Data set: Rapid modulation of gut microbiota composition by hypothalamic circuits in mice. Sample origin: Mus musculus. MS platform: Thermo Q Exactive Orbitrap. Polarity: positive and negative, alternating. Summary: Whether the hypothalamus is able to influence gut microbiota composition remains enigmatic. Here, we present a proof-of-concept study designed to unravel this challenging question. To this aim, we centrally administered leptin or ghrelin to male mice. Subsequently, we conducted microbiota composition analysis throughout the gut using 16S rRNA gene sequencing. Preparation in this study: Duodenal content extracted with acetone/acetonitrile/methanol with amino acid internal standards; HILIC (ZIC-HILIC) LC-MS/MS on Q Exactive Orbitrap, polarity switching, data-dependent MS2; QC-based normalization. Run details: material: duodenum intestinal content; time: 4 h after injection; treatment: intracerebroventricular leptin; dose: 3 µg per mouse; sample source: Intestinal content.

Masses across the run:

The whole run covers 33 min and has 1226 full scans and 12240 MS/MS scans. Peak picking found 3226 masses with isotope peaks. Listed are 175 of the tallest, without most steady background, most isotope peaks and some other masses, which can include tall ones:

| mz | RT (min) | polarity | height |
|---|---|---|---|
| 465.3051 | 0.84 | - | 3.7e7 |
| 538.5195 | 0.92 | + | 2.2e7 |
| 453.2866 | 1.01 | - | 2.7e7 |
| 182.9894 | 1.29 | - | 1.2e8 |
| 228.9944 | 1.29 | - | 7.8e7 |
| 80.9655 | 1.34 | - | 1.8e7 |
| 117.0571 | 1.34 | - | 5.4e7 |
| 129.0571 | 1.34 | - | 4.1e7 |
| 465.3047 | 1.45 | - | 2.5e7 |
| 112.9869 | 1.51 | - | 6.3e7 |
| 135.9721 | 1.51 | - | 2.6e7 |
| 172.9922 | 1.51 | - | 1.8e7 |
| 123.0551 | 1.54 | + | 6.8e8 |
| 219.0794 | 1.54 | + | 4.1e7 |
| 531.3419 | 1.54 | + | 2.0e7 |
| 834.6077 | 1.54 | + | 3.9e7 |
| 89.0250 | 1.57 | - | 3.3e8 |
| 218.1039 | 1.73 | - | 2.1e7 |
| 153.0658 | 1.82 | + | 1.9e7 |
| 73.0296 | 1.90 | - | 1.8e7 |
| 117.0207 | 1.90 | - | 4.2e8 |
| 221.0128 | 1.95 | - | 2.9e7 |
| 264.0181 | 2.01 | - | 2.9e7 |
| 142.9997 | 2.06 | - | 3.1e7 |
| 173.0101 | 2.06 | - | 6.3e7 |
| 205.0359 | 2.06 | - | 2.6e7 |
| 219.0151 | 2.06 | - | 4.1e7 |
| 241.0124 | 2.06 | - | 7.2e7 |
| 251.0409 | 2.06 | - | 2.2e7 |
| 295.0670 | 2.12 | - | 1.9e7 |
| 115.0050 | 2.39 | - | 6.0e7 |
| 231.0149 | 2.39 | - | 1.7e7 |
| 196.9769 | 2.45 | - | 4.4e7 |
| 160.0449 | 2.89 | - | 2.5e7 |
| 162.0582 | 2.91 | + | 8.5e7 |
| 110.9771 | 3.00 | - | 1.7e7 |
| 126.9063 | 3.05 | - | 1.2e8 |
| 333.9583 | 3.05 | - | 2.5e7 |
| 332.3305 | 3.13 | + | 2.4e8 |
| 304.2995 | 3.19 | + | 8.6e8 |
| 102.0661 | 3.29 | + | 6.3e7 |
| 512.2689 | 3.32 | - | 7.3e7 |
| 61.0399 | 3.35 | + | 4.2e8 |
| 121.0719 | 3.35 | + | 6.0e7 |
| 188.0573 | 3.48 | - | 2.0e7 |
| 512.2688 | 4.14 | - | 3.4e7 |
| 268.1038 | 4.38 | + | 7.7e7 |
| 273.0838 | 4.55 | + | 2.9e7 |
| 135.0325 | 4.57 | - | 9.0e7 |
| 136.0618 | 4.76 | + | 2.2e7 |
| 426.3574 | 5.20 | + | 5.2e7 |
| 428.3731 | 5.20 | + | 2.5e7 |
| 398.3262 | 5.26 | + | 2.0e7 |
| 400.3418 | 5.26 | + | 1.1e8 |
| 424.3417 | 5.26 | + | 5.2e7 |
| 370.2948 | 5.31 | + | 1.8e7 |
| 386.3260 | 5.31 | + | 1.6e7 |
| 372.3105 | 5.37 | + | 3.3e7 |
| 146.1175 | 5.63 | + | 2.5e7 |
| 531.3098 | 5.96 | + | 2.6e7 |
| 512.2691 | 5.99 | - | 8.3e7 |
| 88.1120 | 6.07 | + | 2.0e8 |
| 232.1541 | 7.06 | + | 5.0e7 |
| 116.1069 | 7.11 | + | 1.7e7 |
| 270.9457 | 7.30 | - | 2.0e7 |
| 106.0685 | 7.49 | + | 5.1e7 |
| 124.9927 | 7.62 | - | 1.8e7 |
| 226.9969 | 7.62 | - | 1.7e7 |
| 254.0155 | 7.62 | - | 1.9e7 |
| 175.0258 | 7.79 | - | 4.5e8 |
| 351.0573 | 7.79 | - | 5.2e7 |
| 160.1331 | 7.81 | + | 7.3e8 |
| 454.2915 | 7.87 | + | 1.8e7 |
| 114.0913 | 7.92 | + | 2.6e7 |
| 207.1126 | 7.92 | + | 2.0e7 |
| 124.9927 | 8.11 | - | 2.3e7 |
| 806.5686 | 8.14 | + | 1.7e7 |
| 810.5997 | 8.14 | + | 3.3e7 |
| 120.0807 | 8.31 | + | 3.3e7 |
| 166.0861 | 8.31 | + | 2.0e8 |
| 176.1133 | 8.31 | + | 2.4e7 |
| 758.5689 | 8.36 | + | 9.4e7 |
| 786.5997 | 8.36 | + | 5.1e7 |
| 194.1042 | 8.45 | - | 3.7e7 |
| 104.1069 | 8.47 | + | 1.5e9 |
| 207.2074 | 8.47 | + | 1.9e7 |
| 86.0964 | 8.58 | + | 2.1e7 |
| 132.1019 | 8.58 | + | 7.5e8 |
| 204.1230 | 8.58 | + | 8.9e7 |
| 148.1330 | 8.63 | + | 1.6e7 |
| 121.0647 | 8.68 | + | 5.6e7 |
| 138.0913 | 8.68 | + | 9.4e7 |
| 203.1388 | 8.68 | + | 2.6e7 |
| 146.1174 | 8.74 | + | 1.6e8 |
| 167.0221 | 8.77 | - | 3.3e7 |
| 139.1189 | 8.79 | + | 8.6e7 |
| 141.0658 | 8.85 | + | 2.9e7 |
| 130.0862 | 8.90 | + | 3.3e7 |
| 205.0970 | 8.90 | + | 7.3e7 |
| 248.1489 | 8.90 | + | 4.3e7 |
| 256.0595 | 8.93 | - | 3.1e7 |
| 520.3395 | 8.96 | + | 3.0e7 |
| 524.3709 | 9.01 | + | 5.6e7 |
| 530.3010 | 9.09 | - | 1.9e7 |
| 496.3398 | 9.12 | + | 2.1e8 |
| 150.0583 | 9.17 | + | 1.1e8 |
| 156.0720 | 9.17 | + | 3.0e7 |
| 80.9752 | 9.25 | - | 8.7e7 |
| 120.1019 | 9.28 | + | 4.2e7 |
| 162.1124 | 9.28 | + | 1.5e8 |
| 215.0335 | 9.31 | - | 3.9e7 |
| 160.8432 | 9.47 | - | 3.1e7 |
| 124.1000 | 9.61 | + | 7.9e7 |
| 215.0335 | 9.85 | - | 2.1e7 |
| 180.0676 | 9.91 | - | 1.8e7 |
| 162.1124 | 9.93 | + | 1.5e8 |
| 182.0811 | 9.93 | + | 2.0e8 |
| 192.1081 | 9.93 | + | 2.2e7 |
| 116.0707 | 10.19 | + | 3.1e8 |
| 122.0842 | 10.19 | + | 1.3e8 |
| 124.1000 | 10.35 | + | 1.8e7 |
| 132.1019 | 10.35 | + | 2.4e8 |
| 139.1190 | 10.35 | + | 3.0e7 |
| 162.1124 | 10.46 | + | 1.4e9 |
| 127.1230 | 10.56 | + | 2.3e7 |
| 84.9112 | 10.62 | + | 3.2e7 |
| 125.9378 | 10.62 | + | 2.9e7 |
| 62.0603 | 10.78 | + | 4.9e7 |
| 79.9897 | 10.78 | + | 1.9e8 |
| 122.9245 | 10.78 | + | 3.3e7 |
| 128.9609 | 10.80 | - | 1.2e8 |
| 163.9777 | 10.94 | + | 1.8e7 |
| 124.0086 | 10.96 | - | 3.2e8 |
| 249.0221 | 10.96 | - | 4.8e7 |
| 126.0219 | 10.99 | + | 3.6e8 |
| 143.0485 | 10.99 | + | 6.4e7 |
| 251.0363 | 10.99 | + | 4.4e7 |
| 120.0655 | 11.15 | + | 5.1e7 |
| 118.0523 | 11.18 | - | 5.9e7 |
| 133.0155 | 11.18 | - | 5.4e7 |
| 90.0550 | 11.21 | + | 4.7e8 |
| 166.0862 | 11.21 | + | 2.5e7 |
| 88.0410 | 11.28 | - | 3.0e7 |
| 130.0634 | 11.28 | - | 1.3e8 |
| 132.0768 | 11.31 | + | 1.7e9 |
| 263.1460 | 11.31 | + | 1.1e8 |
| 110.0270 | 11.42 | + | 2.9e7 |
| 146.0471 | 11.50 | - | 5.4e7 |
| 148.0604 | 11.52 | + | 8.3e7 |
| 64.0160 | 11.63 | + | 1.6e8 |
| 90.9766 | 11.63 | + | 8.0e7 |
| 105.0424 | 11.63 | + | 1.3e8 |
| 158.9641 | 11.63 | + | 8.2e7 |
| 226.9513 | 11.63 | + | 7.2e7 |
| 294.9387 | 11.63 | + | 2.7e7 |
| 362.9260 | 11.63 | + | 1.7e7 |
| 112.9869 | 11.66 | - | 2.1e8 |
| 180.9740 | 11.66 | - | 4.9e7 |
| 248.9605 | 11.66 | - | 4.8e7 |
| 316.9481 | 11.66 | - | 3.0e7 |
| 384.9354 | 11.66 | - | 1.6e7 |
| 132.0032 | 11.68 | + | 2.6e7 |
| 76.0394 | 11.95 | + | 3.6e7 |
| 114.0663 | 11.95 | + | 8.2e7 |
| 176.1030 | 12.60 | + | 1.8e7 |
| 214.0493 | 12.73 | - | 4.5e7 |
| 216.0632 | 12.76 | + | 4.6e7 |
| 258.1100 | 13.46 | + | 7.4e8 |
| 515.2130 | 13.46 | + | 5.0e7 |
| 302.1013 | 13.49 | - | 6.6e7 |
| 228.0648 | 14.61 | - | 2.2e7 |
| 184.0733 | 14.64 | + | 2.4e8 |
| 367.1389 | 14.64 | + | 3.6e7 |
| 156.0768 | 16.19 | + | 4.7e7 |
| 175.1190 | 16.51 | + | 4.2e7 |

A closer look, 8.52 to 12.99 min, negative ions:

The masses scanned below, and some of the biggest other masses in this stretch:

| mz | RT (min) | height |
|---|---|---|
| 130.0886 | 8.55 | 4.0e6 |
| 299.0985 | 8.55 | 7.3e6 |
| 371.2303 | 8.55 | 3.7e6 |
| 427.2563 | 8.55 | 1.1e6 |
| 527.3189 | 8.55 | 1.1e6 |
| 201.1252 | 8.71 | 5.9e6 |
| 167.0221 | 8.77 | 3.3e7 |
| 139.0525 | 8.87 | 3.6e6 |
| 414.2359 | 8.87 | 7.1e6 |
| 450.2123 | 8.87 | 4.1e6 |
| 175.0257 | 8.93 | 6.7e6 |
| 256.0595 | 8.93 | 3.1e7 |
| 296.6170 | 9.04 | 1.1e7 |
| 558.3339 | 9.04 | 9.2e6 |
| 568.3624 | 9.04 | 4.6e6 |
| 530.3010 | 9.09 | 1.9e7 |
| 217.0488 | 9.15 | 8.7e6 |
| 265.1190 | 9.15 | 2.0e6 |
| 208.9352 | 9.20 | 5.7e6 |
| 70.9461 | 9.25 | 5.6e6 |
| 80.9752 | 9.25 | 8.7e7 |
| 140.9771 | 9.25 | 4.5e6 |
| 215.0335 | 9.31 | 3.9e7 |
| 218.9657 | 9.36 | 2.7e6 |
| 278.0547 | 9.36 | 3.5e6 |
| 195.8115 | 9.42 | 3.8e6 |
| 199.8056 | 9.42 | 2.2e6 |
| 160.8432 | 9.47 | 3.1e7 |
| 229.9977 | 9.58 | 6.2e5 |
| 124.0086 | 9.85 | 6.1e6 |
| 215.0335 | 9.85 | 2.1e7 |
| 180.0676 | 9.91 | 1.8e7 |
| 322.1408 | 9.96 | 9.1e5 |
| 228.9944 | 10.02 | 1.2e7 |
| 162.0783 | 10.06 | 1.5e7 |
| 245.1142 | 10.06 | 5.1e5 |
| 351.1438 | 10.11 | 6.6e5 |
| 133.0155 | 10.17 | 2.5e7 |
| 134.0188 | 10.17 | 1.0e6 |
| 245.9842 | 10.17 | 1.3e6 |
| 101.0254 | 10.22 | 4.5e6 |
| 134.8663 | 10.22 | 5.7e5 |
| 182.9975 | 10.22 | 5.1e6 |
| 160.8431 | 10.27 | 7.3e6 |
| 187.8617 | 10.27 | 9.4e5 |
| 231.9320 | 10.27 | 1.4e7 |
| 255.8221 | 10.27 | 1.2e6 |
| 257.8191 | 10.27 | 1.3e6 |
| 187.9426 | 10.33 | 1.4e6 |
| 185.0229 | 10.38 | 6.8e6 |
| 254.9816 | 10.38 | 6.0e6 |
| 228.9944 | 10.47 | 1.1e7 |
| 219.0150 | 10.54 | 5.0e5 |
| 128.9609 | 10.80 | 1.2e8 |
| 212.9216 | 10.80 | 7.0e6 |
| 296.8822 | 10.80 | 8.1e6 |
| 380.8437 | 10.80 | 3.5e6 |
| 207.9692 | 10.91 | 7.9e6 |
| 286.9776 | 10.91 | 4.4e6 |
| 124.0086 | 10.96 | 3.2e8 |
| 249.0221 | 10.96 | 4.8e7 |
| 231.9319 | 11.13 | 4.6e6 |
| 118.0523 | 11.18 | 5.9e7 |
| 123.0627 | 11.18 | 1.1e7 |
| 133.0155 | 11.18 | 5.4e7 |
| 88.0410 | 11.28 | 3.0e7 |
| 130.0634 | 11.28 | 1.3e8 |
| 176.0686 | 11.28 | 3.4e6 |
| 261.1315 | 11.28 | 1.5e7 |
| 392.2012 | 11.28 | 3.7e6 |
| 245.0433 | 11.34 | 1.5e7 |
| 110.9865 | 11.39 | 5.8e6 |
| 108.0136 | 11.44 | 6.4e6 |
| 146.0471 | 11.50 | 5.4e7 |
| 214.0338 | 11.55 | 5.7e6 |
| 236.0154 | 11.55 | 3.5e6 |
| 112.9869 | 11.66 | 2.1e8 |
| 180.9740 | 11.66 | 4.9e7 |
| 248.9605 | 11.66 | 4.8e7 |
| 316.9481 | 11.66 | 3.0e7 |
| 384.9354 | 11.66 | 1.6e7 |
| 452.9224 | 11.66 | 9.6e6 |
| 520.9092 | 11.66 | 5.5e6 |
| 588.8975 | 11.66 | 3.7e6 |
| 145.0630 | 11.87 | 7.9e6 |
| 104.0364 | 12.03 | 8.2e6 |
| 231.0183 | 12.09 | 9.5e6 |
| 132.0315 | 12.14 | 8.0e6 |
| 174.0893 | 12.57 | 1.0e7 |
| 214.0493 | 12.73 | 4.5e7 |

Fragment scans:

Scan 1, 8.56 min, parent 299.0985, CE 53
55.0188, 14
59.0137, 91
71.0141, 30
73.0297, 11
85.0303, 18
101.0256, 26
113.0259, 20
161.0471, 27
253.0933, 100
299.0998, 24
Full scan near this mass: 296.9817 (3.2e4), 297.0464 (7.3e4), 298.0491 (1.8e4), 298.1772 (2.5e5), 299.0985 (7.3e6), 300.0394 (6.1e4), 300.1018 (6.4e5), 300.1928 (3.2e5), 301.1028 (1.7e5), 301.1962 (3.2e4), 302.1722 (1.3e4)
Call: Composition C10H19O10-; not identified further.
Peak assignments: 55.0188 C3H3O-; 59.0137 C2H3O2-; 71.0141 C3H3O2-; 73.0297 C3H5O2-; 85.0303 C4H5O2-; 253.0933 C9H17O8- (CH2O2 lost); 299.0998 C10H19O10- (precursor)

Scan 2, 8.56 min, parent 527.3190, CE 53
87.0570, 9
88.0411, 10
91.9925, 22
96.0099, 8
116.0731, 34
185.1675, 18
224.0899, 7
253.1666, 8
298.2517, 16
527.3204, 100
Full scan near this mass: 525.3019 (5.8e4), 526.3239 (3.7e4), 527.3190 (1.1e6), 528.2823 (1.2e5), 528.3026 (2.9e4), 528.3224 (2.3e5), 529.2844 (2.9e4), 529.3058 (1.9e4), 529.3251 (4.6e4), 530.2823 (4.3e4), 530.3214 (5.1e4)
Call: Small ions: 87.0570 C3H7N2O-. Formula: undetermined. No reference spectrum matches.

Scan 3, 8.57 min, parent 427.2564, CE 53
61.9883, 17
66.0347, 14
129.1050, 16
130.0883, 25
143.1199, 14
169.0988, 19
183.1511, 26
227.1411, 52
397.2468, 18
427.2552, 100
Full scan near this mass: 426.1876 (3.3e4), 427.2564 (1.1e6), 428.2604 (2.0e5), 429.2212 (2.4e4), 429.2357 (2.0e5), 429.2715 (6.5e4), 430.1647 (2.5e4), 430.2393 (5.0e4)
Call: Composition C20H35N4O6-; not identified further.
Peak assignments: 66.0347 C4H4N-; 130.0883 C6H12NO2-; 143.1199 C7H15N2O-; 169.0988 C8H13N2O2-; 183.1511 C10H19N2O-; 227.1411 C11H19N2O3-; 397.2468 C19H33N4O5- (CH2O lost); 427.2552 C20H35N4O6- (precursor)

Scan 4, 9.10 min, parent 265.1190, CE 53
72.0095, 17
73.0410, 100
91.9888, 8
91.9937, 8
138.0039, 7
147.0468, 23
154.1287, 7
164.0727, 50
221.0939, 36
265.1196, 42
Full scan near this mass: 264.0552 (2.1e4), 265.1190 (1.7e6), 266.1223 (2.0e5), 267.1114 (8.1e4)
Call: H-Thr-Phe-OH, CC(O)C(N)C(=O)NC(Cc1ccccc1)C(=O)O or a close isomer (C13H18N2O4, [M-H]-). Likely class: Carboxylic acids and derivatives.
Peak assignments: 72.0095 C2H2NO2-; 73.0410 C2H5N2O-; 164.0727 C9H10NO2-; 221.0939 C11H13N2O3- (C2H4O lost); 265.1196 C13H17N2O4- (precursor)

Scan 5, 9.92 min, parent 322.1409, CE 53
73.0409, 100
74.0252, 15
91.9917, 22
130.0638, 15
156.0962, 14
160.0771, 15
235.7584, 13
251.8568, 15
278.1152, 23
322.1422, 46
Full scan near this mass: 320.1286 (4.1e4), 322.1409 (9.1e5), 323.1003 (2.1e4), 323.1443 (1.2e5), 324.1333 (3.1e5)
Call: Small ions: 74.0252 C2H4NO2-, 73.0409 C2H5N2O-. Formula candidates: C15H20N3O5-, score 0.26. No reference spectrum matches.

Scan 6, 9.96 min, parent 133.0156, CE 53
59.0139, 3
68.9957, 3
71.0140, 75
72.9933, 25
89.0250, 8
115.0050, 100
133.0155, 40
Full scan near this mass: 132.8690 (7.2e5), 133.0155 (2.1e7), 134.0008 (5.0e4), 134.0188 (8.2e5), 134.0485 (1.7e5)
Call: Best ion formula, uncertain: C5HN4O-. A better scan would help confirm this.

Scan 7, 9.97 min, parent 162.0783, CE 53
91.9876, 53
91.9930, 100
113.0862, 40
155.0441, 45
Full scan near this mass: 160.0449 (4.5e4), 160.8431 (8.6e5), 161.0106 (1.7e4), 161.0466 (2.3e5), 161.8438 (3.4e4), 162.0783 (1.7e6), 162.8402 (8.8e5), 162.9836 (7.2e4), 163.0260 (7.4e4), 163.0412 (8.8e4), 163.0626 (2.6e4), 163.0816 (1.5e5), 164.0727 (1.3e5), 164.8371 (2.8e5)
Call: Best ion formula, uncertain: C7H8N5-. Some main peaks are unassigned, so the spectrum may be mixed.

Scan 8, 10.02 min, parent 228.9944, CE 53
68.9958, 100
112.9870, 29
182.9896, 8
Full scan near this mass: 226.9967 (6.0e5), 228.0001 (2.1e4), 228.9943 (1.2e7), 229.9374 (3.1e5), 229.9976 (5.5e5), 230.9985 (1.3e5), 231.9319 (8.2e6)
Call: Best ion formula, uncertain: C4H3F6O4-.
Peak assignments: 68.9958 CF3-; 182.9896 C3HF6O2- (CH2O2 lost)

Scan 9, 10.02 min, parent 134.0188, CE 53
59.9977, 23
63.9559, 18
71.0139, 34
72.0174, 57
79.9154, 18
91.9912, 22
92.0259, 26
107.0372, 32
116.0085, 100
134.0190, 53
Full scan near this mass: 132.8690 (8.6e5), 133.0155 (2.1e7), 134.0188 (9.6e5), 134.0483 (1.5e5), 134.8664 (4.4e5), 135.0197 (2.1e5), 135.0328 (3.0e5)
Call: Best ion formula, uncertain: C5HN4O-. The selected precursor is its M+1 isotope peak.

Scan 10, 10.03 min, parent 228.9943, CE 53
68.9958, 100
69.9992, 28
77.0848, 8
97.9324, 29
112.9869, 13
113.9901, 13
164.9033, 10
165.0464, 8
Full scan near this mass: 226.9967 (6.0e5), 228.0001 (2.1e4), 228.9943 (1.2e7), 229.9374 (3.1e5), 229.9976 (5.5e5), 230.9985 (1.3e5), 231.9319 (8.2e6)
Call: Composition C4H3F6O4-; not identified further. Likely class: Organooxygen compounds. A better scan would help confirm this.
Peak assignments: 68.9958 CF3-

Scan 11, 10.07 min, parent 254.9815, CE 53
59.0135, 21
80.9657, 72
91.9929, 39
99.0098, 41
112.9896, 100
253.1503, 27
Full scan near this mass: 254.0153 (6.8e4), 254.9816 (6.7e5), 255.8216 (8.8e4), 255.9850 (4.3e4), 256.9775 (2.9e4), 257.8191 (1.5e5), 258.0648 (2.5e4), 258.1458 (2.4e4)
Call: Best ion formula, uncertain: C6H7O9S-.
Peak assignments: 59.0135 C2H3O2-; 80.9657 HO3S-; 99.0098 C4H3O3-
Possible structures for C6H8O9S [M-H]- (probability): 25% ascorbic acid 2-sulfate, O=C1OC(C(O)CO)C(O)=C1OS(=O)(=O)O; 75% something else

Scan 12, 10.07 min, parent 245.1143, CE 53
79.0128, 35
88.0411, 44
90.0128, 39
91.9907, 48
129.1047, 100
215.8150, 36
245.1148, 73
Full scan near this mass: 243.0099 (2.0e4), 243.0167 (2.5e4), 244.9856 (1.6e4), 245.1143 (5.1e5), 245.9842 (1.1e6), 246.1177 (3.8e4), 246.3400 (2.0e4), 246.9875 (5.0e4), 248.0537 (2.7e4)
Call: Composition C10H17N2O5-; not identified further. A better scan would help confirm this.

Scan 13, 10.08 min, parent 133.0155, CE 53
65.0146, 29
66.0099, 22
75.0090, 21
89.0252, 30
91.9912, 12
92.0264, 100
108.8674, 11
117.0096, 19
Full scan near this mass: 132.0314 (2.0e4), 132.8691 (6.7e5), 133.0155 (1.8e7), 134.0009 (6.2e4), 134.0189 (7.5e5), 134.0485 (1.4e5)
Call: Best ion formula, uncertain: C5HN4O-. Some main peaks are unassigned, so the spectrum may be mixed.

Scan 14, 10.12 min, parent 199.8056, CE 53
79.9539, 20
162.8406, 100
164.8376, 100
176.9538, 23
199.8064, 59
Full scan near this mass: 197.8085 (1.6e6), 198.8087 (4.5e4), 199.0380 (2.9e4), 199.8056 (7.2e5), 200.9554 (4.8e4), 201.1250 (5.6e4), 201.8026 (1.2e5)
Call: Likely inorganic or metal-containing ion. A better scan would help confirm this.

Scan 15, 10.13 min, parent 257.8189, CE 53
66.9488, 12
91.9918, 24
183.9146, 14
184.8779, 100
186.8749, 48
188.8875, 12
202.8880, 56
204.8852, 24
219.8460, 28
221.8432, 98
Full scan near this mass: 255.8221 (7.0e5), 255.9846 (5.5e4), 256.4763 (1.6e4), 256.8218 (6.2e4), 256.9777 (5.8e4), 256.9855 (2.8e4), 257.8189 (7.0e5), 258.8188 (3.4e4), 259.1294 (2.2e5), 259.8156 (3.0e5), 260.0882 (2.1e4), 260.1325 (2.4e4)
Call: Likely inorganic or metal-containing ion.

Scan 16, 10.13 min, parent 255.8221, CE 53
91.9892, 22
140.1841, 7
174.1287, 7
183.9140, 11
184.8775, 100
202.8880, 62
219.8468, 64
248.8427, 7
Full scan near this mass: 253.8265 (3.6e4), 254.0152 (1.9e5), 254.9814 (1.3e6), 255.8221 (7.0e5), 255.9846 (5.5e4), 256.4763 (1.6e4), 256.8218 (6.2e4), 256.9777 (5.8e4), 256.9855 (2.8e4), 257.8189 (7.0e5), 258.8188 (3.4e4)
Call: Likely inorganic or metal-containing ion.

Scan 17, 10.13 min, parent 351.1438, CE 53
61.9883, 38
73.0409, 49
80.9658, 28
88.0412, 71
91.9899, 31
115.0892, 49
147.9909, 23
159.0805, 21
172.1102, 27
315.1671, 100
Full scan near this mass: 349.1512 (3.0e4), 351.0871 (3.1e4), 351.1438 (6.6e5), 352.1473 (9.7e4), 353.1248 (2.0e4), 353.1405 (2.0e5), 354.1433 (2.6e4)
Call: Best ion formula, uncertain: C13H24ClN4O5-.
Peak assignments: 73.0409 C2H5N2O-; 88.0412 C3H6NO2-; 159.0805 C9H9N3-•; 172.1102 C7H14N3O2-; 315.1671 C13H23N4O5- (HCl lost)

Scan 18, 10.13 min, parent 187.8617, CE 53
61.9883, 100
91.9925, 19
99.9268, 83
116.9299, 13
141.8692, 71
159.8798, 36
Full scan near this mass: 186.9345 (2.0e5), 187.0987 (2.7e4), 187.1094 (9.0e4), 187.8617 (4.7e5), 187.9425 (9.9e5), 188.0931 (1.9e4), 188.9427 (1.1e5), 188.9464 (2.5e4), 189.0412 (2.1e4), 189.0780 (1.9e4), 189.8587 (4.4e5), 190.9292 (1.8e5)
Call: Likely inorganic or metal-containing ion. The spectrum may be mixed.

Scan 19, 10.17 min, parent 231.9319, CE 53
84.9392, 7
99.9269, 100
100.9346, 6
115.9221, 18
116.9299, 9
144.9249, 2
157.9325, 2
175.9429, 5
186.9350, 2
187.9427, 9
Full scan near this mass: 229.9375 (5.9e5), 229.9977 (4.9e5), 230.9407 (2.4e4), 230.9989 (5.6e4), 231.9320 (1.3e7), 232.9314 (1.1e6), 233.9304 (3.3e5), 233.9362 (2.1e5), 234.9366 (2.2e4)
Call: Likely inorganic or metal-containing ion.

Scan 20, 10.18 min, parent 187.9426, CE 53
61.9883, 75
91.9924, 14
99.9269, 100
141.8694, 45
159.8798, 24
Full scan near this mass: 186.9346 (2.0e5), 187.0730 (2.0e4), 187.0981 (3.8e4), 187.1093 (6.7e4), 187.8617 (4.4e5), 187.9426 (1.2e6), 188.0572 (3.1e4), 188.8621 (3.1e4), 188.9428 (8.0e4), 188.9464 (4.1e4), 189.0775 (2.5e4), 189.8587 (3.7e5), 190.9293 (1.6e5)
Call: Likely inorganic or metal-containing ion.

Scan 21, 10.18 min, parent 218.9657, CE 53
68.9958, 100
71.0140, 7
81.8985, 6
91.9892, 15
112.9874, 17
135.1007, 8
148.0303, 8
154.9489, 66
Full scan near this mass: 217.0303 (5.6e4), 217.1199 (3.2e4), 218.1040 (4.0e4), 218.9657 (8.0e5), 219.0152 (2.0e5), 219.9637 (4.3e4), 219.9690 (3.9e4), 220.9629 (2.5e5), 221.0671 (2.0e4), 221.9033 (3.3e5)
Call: Best ion formula, uncertain: C3H2ClF6O2-. A better scan would help confirm this.
Peak assignments: 68.9958 CF3-

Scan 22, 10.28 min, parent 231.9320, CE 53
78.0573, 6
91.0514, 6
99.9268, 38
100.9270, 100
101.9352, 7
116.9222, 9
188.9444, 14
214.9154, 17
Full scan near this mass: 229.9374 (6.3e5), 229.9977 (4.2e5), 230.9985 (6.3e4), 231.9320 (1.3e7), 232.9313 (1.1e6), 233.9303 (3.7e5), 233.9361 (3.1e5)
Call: Likely inorganic or metal-containing ion.

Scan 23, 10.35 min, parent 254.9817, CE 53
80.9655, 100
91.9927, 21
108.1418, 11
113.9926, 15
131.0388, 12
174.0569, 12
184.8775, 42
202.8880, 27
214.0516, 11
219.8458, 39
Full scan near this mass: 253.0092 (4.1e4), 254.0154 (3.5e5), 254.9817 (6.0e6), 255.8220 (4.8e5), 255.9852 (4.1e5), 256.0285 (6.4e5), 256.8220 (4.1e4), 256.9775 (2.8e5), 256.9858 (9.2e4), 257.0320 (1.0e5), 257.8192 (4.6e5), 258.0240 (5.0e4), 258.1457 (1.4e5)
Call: Likely inorganic or metal-containing ion.

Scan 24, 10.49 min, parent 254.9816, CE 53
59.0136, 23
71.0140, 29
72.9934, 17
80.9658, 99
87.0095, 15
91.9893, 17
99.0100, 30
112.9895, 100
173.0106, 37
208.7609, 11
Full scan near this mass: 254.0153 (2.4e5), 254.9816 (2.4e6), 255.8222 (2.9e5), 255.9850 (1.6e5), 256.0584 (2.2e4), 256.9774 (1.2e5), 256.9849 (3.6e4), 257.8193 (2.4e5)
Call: Best ion formula, uncertain: C6H7O9S-.

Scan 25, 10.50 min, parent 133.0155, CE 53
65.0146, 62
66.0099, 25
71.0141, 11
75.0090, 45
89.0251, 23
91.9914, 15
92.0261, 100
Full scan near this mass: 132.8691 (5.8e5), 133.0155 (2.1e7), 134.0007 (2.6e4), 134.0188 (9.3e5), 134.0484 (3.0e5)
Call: Best ion formula, uncertain: C5HN4O-. Some main peaks are unassigned, so the spectrum may be mixed.

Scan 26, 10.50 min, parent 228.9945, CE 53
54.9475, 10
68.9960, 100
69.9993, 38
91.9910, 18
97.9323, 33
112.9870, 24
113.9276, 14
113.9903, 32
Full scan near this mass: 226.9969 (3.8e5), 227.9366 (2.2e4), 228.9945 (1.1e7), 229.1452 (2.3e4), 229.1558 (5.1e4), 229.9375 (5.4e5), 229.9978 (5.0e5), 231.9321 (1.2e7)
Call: Composition C4H3F6O4-; not identified further. This ion alone may not settle the call.

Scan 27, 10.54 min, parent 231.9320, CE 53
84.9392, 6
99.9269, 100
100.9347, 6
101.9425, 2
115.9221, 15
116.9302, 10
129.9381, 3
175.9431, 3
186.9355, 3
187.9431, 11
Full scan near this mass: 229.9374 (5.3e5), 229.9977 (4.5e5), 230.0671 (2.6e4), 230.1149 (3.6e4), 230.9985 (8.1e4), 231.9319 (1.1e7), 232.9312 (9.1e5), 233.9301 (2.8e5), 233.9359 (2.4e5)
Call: Likely inorganic or metal-containing ion.

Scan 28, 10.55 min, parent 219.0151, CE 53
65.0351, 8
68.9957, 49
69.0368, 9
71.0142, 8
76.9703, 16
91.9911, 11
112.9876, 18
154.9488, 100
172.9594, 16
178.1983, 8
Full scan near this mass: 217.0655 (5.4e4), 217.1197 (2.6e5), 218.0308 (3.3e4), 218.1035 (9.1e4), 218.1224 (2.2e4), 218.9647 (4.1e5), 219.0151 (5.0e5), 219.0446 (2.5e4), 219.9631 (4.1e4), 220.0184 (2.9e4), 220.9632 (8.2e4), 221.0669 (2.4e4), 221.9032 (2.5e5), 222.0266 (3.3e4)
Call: Best ion formula, uncertain: C7H7O8-. This ion alone may not settle the call. Some main peaks are unassigned, so the spectrum may be mixed.

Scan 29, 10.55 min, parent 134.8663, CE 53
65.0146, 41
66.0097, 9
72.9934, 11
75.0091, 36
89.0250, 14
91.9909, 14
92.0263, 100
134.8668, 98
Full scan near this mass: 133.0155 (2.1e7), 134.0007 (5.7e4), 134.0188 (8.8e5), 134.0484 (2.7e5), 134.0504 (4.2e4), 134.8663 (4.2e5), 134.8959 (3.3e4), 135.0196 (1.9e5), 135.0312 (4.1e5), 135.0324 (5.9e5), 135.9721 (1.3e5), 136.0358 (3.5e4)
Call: Formula: undetermined. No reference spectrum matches. The spectrum may be mixed.

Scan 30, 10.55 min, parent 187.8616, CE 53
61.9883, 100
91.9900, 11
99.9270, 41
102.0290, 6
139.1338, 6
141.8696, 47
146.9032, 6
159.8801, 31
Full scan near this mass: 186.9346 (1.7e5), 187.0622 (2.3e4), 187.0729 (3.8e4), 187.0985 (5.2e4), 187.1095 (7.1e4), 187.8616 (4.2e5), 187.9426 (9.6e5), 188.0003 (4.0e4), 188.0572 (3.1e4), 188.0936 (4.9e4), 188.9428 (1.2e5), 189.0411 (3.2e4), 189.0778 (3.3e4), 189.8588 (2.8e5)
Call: Likely inorganic or metal-containing ion. A better scan would help confirm this. The spectrum may be mixed.

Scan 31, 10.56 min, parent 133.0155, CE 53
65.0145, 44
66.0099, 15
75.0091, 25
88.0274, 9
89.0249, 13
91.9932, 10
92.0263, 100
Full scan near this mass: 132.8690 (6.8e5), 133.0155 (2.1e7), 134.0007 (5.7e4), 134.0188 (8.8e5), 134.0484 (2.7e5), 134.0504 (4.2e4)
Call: Best ion formula, uncertain: C5HN4O-. Some main peaks are unassigned, so the spectrum may be mixed.

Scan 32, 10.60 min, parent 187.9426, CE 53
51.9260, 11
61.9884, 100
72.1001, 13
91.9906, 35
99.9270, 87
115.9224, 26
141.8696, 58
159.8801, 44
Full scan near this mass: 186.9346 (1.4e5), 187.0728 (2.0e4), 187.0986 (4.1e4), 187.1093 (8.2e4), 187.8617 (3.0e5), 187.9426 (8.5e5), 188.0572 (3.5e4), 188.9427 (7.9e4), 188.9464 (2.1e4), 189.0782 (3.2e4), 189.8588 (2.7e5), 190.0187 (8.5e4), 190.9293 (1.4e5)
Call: Likely inorganic or metal-containing ion.

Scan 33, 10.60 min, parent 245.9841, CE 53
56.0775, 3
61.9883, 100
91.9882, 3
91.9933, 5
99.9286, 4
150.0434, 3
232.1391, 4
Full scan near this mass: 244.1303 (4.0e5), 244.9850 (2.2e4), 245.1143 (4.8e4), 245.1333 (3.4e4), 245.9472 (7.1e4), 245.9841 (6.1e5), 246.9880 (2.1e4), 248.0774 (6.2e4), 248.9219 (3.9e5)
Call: Formula candidates: C4H9NO7PS-, score 0.20. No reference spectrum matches.

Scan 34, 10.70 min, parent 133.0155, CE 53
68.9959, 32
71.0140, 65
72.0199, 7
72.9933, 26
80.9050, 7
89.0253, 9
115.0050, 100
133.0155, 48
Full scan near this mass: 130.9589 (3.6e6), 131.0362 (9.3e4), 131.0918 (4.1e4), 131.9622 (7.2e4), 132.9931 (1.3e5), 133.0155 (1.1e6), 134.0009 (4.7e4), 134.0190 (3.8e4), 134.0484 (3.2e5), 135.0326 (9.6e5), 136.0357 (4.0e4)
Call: Best ion formula, uncertain: C5HN4O-. A better scan would help confirm this.

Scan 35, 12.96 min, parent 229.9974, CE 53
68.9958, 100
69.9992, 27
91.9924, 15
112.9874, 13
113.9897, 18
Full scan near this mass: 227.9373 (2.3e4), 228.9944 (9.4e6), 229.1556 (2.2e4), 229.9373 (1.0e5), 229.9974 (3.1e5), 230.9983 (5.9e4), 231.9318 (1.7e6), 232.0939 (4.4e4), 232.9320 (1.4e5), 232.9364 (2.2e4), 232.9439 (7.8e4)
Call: Best ion formula, uncertain: C4H3F6O4-. The selected precursor is its M+1 isotope peak.

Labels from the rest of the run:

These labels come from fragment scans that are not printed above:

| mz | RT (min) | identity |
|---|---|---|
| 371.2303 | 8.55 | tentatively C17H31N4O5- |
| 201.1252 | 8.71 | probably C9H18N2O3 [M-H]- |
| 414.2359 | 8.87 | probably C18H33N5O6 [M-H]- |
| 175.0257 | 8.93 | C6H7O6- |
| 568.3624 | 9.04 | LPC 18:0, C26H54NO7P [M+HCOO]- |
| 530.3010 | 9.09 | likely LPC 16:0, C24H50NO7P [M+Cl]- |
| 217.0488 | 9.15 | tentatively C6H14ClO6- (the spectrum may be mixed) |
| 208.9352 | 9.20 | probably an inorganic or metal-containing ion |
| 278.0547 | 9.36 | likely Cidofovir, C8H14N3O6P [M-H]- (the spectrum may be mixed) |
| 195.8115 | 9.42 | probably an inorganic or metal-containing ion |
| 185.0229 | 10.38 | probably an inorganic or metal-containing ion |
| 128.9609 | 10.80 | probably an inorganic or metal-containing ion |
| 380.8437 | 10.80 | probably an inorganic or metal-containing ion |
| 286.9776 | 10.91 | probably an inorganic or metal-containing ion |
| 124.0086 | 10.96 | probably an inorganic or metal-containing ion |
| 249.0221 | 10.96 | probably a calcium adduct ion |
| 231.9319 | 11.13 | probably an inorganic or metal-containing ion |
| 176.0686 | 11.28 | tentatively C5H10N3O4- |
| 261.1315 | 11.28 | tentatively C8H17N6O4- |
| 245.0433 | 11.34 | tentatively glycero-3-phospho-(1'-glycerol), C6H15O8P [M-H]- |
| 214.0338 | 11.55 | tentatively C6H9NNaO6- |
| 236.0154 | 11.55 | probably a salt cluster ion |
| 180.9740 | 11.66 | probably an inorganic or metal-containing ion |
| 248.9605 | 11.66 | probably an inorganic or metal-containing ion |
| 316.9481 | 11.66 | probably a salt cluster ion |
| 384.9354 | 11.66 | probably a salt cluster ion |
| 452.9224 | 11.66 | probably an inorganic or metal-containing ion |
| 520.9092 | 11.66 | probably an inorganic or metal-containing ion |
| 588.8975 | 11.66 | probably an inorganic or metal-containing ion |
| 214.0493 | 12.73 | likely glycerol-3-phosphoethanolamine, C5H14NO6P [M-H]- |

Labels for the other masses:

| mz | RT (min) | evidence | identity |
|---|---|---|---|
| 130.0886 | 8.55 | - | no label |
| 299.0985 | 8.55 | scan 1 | C10H19O10- |
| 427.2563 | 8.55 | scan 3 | C20H35N4O6- |
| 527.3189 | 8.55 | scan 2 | no label |
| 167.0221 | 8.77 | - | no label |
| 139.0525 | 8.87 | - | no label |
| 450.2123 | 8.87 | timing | probably [M+Cl]- of the molecule that gives 414.2359 (C18H33N5O6) |
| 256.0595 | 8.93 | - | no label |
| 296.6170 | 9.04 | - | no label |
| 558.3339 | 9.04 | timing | probably [M+Cl]- of the molecule that gives 568.3624 (LPC 18:0) |
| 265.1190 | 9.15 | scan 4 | H-Thr-Phe-OH or an isomer, C13H18N2O4 [M-H]- |
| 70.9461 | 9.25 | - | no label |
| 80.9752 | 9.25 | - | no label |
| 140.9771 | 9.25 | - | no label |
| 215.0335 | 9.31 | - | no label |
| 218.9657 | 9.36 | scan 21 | tentatively C3H2ClF6O2- |
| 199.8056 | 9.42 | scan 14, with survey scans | probably an isotope peak of 197.8086 |
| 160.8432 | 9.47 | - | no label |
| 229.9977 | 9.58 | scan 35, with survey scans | probably an isotope peak of 226.9968 |
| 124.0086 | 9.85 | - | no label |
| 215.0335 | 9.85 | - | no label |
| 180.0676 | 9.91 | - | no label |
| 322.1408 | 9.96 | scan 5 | no label |
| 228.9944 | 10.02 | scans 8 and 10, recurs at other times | tentatively C4H3F6O4- (perhaps background, or a peak's tail) |
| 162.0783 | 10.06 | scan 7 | tentatively C7H8N5- (the spectrum may be mixed) |
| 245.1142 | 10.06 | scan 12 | probably C10H17N2O5- |
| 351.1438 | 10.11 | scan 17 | tentatively C13H24ClN4O5- |
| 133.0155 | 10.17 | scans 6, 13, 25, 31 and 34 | tentatively C5HN4O- |
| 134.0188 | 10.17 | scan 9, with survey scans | probably an isotope peak of 133.0155 |
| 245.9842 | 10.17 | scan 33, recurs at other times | no label (perhaps background, or a peak's tail) |
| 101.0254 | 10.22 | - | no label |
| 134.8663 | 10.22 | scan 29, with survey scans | probably an isotope peak of 132.8691 |
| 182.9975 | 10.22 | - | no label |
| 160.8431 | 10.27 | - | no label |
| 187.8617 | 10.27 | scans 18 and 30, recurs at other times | probably an inorganic or metal-containing ion (perhaps background, or a peak's tail) |
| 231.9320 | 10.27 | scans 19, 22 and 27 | probably an inorganic or metal-containing ion |
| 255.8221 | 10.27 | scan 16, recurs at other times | probably an inorganic or metal-containing ion (perhaps background, or a peak's tail) |
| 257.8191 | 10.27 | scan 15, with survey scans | probably an isotope peak of 255.8221 |
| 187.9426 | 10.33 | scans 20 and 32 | probably an inorganic or metal-containing ion |
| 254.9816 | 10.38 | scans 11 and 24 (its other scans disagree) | tentatively C6H7O9S- |
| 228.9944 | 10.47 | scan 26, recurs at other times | probably C4H3F6O4- (perhaps background, or a peak's tail) |
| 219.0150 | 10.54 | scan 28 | tentatively C7H7O8- (the spectrum may be mixed) |
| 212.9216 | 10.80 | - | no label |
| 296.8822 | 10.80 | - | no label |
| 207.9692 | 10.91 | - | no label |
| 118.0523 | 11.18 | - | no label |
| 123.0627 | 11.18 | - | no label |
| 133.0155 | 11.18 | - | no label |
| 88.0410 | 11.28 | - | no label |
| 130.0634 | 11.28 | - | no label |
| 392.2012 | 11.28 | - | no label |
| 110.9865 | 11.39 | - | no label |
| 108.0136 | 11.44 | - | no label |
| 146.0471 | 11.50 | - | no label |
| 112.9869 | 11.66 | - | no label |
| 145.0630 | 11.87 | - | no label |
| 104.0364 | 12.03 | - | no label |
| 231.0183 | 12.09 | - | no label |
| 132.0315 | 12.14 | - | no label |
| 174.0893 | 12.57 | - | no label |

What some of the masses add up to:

- At 8.87 min, 2 masses probably come from one molecule, C18H33N5O6: 414.2359 [M-H]- and 450.2123 [M+Cl]-.
- At 9.04 min, 2 masses probably come from one molecule, LPC 18:0 (C26H54NO7P): 568.3624 [M+HCOO]- and 558.3339 [M+Cl]-.